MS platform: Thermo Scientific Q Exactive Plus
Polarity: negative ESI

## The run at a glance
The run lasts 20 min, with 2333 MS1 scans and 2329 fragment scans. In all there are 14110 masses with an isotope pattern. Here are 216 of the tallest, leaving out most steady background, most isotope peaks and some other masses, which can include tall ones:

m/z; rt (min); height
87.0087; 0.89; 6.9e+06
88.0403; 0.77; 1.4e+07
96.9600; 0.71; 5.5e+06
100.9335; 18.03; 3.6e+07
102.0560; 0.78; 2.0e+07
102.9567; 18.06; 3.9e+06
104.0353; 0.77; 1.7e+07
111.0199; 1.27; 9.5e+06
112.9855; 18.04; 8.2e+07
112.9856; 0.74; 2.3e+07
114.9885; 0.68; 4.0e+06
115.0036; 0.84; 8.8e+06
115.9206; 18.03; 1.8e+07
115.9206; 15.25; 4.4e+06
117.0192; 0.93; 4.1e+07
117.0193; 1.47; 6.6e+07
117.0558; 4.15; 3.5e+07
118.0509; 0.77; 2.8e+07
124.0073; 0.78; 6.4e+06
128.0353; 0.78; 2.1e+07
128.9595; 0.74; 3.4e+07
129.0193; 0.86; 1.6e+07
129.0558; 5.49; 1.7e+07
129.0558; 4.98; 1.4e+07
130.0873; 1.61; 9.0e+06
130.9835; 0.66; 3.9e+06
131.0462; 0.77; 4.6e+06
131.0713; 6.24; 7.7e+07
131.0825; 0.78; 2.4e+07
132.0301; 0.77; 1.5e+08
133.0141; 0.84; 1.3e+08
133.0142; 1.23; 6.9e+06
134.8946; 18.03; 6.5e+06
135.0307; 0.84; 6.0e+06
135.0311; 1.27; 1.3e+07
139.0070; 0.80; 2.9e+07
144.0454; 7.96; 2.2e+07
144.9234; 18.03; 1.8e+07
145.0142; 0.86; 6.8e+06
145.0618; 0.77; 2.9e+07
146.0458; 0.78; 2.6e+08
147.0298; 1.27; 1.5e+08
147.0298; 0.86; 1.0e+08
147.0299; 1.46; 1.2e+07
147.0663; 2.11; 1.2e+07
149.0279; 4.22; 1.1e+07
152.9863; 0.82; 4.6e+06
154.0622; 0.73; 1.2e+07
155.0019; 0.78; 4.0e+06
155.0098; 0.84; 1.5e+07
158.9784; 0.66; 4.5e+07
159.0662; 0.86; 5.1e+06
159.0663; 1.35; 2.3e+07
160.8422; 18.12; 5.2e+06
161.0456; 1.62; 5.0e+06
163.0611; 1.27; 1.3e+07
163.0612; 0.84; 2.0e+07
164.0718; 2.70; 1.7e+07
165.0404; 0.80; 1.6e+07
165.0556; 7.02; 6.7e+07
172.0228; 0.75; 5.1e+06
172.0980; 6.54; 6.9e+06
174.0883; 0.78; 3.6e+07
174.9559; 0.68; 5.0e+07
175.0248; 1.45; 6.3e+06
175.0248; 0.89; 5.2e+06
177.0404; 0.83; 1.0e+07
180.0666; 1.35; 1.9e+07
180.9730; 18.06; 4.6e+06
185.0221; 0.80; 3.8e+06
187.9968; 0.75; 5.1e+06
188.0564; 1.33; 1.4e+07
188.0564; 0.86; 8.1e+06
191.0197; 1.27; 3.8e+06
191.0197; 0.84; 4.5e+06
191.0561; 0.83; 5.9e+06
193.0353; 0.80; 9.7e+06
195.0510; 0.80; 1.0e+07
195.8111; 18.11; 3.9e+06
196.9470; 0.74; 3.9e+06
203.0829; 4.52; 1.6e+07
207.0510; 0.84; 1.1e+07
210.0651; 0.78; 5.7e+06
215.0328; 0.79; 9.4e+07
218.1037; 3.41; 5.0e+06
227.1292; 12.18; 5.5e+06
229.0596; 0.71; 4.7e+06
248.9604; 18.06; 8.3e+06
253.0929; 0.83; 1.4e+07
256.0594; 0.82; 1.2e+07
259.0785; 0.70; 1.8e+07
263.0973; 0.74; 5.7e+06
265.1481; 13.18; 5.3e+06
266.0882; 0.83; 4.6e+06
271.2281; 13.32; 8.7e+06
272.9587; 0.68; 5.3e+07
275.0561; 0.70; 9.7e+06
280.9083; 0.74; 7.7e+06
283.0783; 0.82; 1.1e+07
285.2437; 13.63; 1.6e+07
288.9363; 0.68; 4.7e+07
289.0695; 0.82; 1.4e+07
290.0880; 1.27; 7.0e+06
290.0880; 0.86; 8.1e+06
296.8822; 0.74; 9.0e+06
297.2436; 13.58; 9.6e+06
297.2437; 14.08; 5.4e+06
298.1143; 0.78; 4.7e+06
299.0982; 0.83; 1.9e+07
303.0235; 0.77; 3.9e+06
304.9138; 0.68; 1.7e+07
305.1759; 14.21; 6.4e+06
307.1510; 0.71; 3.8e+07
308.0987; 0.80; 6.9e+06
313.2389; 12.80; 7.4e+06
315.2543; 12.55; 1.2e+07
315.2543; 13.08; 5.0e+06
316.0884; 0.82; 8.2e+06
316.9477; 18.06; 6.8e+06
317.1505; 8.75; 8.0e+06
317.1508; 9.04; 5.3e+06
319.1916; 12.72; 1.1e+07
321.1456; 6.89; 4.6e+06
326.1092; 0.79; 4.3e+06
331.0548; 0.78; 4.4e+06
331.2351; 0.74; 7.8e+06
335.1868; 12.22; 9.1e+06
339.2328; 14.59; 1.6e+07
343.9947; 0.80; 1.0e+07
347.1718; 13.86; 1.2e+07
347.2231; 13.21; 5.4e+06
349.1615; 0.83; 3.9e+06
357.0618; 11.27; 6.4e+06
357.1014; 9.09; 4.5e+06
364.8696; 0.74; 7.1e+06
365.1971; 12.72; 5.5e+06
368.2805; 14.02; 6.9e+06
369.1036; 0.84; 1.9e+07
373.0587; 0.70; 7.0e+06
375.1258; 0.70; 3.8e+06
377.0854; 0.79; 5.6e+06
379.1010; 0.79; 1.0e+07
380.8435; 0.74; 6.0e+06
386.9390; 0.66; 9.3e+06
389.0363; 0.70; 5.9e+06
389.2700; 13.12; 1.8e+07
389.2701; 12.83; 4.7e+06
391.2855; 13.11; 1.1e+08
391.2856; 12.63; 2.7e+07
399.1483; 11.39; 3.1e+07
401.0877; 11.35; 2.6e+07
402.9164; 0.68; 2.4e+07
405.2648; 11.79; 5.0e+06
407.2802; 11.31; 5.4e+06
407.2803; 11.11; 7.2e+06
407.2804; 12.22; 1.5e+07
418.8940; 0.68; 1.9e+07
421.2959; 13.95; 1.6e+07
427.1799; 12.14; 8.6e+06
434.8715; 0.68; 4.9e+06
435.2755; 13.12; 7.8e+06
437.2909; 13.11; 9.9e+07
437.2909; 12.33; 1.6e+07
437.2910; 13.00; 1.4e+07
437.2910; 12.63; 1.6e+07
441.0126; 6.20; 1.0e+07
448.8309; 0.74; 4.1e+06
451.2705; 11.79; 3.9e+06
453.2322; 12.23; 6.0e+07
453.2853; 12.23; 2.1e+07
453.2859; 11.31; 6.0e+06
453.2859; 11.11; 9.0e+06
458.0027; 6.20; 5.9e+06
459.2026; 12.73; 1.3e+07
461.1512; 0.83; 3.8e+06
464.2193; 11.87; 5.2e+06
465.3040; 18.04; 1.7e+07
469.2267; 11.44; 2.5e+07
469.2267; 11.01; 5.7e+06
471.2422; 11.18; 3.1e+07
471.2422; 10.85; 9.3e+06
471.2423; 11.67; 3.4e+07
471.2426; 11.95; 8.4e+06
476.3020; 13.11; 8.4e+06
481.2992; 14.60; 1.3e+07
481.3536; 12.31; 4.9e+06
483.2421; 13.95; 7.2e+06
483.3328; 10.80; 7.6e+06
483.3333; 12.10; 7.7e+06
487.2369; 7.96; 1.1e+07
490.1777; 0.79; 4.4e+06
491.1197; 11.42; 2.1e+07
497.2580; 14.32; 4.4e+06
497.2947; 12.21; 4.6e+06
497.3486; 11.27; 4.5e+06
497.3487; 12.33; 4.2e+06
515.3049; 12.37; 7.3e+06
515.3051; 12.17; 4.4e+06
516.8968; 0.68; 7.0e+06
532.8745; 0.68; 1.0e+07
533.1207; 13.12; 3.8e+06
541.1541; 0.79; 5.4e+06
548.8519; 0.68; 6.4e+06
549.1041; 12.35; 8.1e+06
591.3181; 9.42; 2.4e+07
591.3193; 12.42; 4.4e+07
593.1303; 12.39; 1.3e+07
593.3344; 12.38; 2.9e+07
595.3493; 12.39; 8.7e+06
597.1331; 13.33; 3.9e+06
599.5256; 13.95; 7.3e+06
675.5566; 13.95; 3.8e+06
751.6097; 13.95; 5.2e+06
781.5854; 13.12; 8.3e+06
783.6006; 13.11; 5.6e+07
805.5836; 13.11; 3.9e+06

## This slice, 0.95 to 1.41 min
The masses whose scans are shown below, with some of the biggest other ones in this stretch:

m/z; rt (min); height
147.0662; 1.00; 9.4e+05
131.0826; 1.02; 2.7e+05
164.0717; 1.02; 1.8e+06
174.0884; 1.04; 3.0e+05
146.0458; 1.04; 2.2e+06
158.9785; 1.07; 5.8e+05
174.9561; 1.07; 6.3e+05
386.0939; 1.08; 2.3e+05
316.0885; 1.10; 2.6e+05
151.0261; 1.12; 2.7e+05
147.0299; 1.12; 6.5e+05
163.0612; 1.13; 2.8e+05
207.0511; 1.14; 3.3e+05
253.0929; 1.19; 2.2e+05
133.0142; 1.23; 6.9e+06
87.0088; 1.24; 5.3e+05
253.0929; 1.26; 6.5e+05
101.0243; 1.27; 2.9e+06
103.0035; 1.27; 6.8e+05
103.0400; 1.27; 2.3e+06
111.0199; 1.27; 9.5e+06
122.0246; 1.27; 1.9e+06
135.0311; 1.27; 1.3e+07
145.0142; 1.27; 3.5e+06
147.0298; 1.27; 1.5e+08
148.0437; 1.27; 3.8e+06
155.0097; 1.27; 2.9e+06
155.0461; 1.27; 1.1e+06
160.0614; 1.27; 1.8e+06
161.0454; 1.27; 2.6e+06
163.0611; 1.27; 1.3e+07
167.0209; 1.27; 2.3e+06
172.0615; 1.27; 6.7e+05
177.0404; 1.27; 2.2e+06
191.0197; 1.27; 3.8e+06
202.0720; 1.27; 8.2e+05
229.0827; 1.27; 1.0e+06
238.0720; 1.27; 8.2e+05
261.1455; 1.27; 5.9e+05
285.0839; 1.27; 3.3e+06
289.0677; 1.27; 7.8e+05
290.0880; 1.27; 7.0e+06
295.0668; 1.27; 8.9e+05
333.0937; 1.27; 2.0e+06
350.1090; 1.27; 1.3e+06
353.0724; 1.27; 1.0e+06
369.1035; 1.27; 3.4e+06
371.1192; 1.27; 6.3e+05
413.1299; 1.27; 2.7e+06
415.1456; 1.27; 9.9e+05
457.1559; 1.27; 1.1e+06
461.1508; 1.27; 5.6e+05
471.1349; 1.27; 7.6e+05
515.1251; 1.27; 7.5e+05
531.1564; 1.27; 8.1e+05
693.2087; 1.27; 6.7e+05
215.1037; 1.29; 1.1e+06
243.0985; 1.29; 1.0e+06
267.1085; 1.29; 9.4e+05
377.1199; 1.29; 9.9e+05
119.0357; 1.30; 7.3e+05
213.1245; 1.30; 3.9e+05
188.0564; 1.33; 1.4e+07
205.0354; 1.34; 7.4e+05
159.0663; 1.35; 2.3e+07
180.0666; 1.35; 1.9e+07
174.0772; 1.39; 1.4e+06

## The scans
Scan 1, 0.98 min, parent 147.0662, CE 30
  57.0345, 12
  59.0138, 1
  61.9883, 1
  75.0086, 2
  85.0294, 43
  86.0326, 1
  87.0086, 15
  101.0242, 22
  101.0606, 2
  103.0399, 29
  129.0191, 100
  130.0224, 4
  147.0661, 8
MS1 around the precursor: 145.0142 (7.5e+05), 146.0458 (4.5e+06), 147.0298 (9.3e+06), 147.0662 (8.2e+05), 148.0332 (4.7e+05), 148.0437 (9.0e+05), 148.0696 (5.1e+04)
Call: Ion formula C6H11O4-; adduct and structure open. Estimated probability 1.00. The spectrum may be mixed.

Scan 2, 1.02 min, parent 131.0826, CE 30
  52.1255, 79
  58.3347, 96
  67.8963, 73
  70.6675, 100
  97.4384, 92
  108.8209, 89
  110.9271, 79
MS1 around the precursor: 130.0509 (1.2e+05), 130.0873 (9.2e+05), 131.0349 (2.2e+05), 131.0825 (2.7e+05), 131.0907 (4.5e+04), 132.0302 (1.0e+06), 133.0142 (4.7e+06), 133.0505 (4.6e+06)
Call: Ion formula C5H11N2O2-; adduct and structure open. This scan alone may not settle the call. Some main peaks are unassigned, so the spectrum may be mixed. The spectrum may be mixed.

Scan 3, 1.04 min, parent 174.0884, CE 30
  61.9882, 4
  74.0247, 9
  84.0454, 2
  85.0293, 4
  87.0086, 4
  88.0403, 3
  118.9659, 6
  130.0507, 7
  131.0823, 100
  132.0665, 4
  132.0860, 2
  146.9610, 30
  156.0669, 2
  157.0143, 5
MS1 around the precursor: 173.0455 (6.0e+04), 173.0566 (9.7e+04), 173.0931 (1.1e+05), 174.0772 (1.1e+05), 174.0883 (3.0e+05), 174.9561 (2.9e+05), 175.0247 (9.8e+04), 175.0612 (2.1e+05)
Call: Neutral losses: HNCO to 131.0823. [M-H]- of C6H13N3O3; best candidate, uncertain: Citrulline, NC(=O)NCCCC(N)C(=O)O. Estimated probability 0.51. Likely class: Carboxylic acids and derivatives.
Candidates for C6H13N3O3 [M-H]-, with the chance of each:
Citrulline, NC(=O)NCCCC(N)C(=O)O, p=51%
other, p=49%

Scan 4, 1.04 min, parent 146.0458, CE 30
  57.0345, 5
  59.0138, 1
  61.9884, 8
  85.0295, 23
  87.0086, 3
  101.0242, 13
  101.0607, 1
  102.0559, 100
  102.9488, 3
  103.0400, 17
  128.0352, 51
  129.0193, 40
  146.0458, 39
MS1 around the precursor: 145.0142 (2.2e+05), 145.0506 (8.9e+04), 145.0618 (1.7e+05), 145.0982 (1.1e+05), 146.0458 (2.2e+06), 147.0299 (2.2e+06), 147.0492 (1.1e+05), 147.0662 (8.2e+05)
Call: Neutral losses: NH3 to 129.0193, H2O to 128.0352, HNCO to 103.0400, CO2 to 102.0559. [M-H]- of C5H9NO4; probably glutamic acid, NC(CCC(=O)O)C(=O)O or a near isomer. Estimated probability 0.75. Likely class: Carboxylic acids and derivatives.
Candidates for C5H9NO4 [M-H]-, with the chance of each:
glutamic acid, NC(CCC(=O)O)C(=O)O, p=43%
other, p=57%

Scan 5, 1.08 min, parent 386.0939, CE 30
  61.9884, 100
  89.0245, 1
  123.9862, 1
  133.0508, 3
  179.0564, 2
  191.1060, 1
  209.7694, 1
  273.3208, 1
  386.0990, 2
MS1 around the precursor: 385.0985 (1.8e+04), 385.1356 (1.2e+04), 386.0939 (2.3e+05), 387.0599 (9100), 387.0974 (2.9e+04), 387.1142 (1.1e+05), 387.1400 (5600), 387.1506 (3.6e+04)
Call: Precursor ion composition C12H20NO13-; no structure assigned.

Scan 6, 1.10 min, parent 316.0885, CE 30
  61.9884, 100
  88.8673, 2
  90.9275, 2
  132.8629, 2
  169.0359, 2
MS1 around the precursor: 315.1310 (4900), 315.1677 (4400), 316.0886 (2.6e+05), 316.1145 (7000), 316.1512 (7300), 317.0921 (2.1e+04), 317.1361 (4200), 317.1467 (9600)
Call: Tentative formulas, best first: C9H18NO11-, score 0.62.

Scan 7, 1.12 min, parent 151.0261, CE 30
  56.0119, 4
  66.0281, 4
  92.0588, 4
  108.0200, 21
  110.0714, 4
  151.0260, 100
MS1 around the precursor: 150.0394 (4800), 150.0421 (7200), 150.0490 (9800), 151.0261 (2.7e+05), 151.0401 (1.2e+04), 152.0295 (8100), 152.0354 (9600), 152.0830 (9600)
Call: Ion formula C5H3N4O2-; adduct and structure open. Estimated probability 1.00.

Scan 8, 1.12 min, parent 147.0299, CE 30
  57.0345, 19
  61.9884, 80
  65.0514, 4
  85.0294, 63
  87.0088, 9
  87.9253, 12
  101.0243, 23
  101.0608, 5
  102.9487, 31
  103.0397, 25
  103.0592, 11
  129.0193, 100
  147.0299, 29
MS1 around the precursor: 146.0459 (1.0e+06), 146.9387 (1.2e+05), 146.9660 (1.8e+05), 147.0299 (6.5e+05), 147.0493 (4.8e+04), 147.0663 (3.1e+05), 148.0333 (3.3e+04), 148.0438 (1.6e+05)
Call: Ion formula C5H7O5-; adduct and structure open. Estimated probability 1.00. Likely class: Hydroxy acids and derivatives.

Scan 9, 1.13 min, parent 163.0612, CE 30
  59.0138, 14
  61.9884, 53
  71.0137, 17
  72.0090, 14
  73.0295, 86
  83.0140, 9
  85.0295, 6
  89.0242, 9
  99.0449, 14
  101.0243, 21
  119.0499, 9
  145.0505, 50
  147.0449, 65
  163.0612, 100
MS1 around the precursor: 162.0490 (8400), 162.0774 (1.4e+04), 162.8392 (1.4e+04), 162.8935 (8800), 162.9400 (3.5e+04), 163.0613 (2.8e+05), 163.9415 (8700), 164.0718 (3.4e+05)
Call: Ion formula C6H11O5-; adduct and structure open. Estimated probability 0.99.

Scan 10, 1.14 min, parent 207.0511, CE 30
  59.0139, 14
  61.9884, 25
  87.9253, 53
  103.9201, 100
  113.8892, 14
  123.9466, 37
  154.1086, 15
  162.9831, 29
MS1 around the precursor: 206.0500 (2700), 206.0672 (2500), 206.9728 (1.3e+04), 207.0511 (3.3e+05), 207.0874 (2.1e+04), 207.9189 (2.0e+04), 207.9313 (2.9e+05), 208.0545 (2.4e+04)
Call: Likely inorganic or metal-containing ion. Estimated probability 0.80.

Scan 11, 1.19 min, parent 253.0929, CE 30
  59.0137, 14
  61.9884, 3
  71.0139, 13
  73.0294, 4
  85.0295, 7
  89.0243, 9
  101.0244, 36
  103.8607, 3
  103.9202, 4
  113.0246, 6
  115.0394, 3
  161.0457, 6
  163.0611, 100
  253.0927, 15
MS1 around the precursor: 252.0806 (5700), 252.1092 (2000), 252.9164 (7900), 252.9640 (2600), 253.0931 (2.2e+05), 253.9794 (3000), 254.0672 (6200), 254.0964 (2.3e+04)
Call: Ion formula C9H17O8-; adduct and structure open. Estimated probability 0.99.

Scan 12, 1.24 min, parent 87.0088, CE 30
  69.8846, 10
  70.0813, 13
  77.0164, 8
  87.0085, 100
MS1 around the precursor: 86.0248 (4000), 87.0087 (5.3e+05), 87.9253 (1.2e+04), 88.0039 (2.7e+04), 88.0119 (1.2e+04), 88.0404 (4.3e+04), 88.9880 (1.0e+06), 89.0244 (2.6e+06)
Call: Ion formula C3H3O3-; adduct and structure open.

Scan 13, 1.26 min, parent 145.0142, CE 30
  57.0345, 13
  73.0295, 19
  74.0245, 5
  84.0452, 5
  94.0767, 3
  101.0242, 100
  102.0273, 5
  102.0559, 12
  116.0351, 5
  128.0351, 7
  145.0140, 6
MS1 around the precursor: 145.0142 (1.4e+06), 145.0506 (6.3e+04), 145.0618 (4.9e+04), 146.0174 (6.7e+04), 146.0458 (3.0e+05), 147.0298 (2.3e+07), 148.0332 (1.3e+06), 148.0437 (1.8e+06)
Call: Neutral losses: CO2 to 101.0242. [M-H]- of C5H6O5; best candidate, uncertain: Alpha-ketoglutaric acid, O=C(O)CCC(=O)C(=O)O. Estimated probability 0.66.
Candidates for C5H6O5 [M-H]-, with the chance of each:
Alpha-ketoglutaric acid, O=C(O)CCC(=O)C(=O)O, p=66%
oxetane-2,3-dicarboxylic acid, O=C(O)C1COC1C(=O)O, p=3%
other, p=31%

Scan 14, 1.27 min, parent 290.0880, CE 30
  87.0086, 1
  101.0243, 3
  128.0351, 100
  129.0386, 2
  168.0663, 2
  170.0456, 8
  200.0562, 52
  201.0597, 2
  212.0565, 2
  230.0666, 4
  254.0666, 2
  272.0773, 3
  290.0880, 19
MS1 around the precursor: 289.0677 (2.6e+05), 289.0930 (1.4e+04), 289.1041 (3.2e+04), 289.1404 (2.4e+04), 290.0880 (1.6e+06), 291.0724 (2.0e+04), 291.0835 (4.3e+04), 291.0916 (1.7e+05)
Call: Ion C11H16NO8-, likely [M-H]- of C11H17NO8; structure open. Estimated probability 0.97. Likely class: Carboxylic acids and derivatives.
Candidates for C11H17NO8 [M-H]-, with the chance of each:
O=C(O)C1CCC(=O)N1CC1(O)OCC(O)C(O)C1O, p=21%
N-Fructosyl pyroglutamate, O=C(O)C1CCC(=O)N1CC1(O)OC(CO)C(O)C1O, p=15%
O=C(CN1C(=O)CCC1C(=O)O)C(O)C(O)C(O)CO, p=9%
O=CC(O)C(O)C(O)C(O)COC(=O)C1CCC(=O)N1, p=3%
other, p=52%

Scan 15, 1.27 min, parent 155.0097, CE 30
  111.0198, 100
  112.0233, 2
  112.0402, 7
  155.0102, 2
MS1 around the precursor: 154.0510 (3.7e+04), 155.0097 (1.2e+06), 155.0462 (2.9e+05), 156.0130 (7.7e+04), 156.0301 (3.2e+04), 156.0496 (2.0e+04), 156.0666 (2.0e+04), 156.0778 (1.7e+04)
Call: Ion C5H3N2O4-, likely [M-H]- of C5H4N2O4; structure open. Estimated probability 0.99.
Candidates for C5H4N2O4 [M-H]-, with the chance of each:
Orotic acid, O=C(O)c1cc(O)nc(O)n1, p=36%
other, p=64%

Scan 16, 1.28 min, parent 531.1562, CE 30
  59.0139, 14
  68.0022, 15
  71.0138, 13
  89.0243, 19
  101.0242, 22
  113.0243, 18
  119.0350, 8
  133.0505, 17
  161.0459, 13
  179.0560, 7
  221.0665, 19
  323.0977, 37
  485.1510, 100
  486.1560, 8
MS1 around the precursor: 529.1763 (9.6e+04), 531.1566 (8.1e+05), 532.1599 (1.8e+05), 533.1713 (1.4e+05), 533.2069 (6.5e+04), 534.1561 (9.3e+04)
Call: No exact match. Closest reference: Melezitose, OCC1OC(OC2C(O)C(CO)OC2(CO)OC2OC(CO)C(O)C(O)C2O)C(O)C(O)C1O ([M+HCOO]- 549.1672), shifted by -18.0106 (-H2O). Ion formula C19H31O17-. The scaffold is a hypothesis.

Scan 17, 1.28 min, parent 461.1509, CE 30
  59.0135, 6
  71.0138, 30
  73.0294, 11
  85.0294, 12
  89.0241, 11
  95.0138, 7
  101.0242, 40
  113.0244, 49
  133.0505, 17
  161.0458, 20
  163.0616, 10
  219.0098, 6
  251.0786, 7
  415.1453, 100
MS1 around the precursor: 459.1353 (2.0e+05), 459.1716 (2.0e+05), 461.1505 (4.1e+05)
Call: Ion formula C16H29O15-; adduct and structure open. Estimated probability 0.99. Likely class: Glycerolipids.

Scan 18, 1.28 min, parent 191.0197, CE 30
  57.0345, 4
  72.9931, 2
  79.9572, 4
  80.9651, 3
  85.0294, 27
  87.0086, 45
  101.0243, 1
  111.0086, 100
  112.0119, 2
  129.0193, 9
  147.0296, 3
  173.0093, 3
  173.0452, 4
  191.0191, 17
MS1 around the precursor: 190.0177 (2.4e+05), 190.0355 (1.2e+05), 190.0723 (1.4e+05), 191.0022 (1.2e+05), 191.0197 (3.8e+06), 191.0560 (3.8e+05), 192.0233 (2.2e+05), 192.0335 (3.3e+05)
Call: Elutes with scan 13, and together they fit one molecule, C5H6O5, as [M-H]- there and [M+HCOO]- here. Going by this scan only: Level 2: Citric acid | C6H8O7 | [M-H]- | O=C(O)CC(O)(CC(=O)O)C(=O)O. Class: Carboxylic acids and derivatives.

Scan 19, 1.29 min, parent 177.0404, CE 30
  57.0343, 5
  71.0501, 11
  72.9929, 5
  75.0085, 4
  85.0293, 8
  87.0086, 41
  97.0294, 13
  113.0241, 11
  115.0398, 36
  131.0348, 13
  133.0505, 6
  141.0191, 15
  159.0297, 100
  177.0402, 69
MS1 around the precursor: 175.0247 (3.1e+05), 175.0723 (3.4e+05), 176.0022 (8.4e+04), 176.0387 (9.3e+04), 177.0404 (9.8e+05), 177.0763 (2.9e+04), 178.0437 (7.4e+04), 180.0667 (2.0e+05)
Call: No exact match. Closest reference: 3-Hydroxyglutaric acid, O=C(O)CC(O)CC(=O)O ([M-H]- 147.0299), shifted by +30.0106 (+CH2O). Formula C6H10O6, [M-H]-. The link is tentative.

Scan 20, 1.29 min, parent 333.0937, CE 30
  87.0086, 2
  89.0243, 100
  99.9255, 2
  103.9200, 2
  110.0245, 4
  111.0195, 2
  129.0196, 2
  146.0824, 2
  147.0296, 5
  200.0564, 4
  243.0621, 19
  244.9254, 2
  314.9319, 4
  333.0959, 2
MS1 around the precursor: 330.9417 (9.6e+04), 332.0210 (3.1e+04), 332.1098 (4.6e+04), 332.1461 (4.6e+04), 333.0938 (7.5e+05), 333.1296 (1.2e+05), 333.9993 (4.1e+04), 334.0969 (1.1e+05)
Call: Ion formula probably C12H17N2O9-. Estimated probability 0.60.

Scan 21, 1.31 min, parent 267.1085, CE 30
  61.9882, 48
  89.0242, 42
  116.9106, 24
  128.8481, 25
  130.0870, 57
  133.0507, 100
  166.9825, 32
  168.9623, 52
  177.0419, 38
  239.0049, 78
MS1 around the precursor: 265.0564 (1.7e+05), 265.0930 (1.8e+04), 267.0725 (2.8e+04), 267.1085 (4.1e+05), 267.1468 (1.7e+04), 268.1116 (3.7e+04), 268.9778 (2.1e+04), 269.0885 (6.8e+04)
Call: Ion formula probably C10H19O8-.

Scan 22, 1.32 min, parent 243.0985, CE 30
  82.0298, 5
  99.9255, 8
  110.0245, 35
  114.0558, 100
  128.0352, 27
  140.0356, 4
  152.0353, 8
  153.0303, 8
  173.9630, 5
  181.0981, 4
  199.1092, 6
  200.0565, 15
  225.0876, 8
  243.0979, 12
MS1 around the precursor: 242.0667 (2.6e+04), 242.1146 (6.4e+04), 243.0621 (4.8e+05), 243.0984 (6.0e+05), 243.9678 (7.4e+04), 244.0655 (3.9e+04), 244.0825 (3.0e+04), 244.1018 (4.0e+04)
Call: Ion formula C10H15N2O5-; adduct and structure open. Estimated probability 1.00. Likely class: Carboxylic acids and derivatives.

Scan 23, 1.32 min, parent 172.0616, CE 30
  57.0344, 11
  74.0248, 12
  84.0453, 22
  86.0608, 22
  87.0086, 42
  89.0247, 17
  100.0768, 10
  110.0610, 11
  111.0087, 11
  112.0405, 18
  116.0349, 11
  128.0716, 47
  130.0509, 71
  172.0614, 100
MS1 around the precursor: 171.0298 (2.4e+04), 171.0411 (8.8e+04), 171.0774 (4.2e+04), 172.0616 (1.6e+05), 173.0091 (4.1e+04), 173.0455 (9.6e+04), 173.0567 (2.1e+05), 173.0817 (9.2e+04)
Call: Ion formula C7H10NO4-; adduct and structure open. Estimated probability 1.00. Likely class: Carboxylic acids and derivatives.

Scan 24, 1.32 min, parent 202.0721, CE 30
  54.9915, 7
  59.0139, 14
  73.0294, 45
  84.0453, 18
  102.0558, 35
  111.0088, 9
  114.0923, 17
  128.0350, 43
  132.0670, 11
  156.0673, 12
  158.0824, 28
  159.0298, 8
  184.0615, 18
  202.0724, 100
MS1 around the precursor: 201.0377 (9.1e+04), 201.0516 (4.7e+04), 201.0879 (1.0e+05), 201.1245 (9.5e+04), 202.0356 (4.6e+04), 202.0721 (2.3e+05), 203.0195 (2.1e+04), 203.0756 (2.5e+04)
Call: Ion formula C8H12NO5-; adduct and structure open. Estimated probability 1.00. Likely class: Carboxylic acids and derivatives.

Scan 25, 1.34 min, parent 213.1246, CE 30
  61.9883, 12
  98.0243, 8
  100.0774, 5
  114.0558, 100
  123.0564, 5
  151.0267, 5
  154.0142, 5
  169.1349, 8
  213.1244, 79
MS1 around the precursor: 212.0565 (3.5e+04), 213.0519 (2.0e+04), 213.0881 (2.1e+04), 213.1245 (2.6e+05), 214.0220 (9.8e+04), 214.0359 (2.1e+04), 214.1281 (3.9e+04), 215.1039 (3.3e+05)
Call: Ion formula probably C10H17N2O3-. Estimated probability 0.84. Likely class: Carboxylic acids and derivatives.

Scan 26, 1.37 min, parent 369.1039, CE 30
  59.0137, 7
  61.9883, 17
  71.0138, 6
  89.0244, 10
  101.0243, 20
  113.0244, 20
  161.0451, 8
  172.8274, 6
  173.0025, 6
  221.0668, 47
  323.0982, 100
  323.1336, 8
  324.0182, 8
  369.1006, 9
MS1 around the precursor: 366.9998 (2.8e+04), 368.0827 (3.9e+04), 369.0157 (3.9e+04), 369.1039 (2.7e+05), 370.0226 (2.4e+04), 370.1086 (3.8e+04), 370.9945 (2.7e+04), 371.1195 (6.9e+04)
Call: Ion formula C13H21O12-; adduct and structure open. Estimated probability 1.00.

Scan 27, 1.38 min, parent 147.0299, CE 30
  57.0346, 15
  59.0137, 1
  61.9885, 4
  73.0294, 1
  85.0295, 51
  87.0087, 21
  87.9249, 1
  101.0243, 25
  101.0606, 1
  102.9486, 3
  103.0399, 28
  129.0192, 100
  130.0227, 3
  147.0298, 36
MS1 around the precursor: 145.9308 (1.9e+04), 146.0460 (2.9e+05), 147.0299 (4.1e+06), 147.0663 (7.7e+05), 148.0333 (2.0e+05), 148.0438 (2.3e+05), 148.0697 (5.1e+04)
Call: Ion formula C5H7O5-; adduct and structure open. Estimated probability 1.00. Likely class: Hydroxy acids and derivatives.

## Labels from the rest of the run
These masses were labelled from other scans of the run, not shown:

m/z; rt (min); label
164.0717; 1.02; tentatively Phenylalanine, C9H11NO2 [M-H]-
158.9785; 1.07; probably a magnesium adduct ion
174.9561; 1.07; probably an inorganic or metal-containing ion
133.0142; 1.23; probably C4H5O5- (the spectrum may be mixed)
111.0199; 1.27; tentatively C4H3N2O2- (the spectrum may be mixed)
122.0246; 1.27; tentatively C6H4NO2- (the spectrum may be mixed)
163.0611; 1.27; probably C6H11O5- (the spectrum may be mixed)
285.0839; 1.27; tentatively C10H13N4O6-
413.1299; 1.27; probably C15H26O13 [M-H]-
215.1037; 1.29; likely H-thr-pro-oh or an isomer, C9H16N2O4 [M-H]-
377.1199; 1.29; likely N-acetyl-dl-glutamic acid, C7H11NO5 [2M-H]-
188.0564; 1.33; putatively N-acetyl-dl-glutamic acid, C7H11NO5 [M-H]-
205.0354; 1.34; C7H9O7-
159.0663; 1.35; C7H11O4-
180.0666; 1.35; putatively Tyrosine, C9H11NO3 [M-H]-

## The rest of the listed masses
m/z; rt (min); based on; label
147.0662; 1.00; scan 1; C6H11O4- (the spectrum may be mixed)
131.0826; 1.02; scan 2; probably C5H11N2O2- (the spectrum may be mixed)
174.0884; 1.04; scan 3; tentatively Citrulline, C6H13N3O3 [M-H]-
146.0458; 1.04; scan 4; likely glutamic acid or an isomer, C5H9NO4 [M-H]-
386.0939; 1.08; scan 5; C12H20NO13-
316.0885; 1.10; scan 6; unassigned
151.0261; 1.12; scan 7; C5H3N4O2-
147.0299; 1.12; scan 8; C5H7O5-
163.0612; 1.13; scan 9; C6H11O5-
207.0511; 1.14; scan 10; probably an inorganic or metal-containing ion
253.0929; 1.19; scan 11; C9H17O8-
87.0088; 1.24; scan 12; probably C3H3O3-
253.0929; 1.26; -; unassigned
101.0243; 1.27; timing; probably an in-source fragment of the molecule that gives 145.0142 (tentatively Alpha-ketoglutaric acid)
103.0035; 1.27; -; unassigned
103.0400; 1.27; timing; probably an in-source fragment of the molecule that gives 147.0298 (C5H7O5-)
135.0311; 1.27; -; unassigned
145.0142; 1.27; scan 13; tentatively Alpha-ketoglutaric acid, C5H6O5 [M-H]-
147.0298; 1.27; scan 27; C5H7O5-
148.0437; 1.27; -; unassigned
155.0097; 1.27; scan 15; probably C5H4N2O4 [M-H]-
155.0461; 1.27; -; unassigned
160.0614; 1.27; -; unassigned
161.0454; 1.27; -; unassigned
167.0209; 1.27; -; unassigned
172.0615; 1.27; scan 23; C7H10NO4-
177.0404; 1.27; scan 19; probably C6H10O6 [M-H]-
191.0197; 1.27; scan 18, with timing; putatively Citric acid, C6H8O7 [M-H]-, though it may just be [M+HCOO]- of the molecule that gives 145.0142 (tentatively Alpha-ketoglutaric acid)
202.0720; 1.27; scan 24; C8H12NO5-
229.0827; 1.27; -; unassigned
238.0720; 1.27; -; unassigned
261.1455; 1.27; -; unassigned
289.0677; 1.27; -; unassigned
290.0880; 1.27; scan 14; probably C11H17NO8 [M-H]-
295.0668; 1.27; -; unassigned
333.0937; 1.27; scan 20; tentatively C12H17N2O9-
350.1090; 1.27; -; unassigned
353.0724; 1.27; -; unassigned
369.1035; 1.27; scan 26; C13H21O12-
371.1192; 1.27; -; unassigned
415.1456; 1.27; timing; probably an in-source fragment of the molecule that gives 461.1508 (C16H29O15-)
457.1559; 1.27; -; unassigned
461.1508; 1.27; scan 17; C16H29O15-
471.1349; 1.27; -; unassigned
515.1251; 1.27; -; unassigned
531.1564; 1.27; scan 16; C19H31O17-
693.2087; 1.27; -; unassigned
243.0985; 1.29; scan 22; C10H15N2O5-
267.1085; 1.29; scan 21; tentatively C10H19O8-
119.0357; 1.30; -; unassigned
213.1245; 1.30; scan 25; tentatively C10H17N2O3-
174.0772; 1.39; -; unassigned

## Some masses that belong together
- At 1.27 min, 2 masses probably come from one molecule, tentatively Alpha-ketoglutaric acid (C5H6O5): 145.0142 [M-H]- and 101.0243 fragment.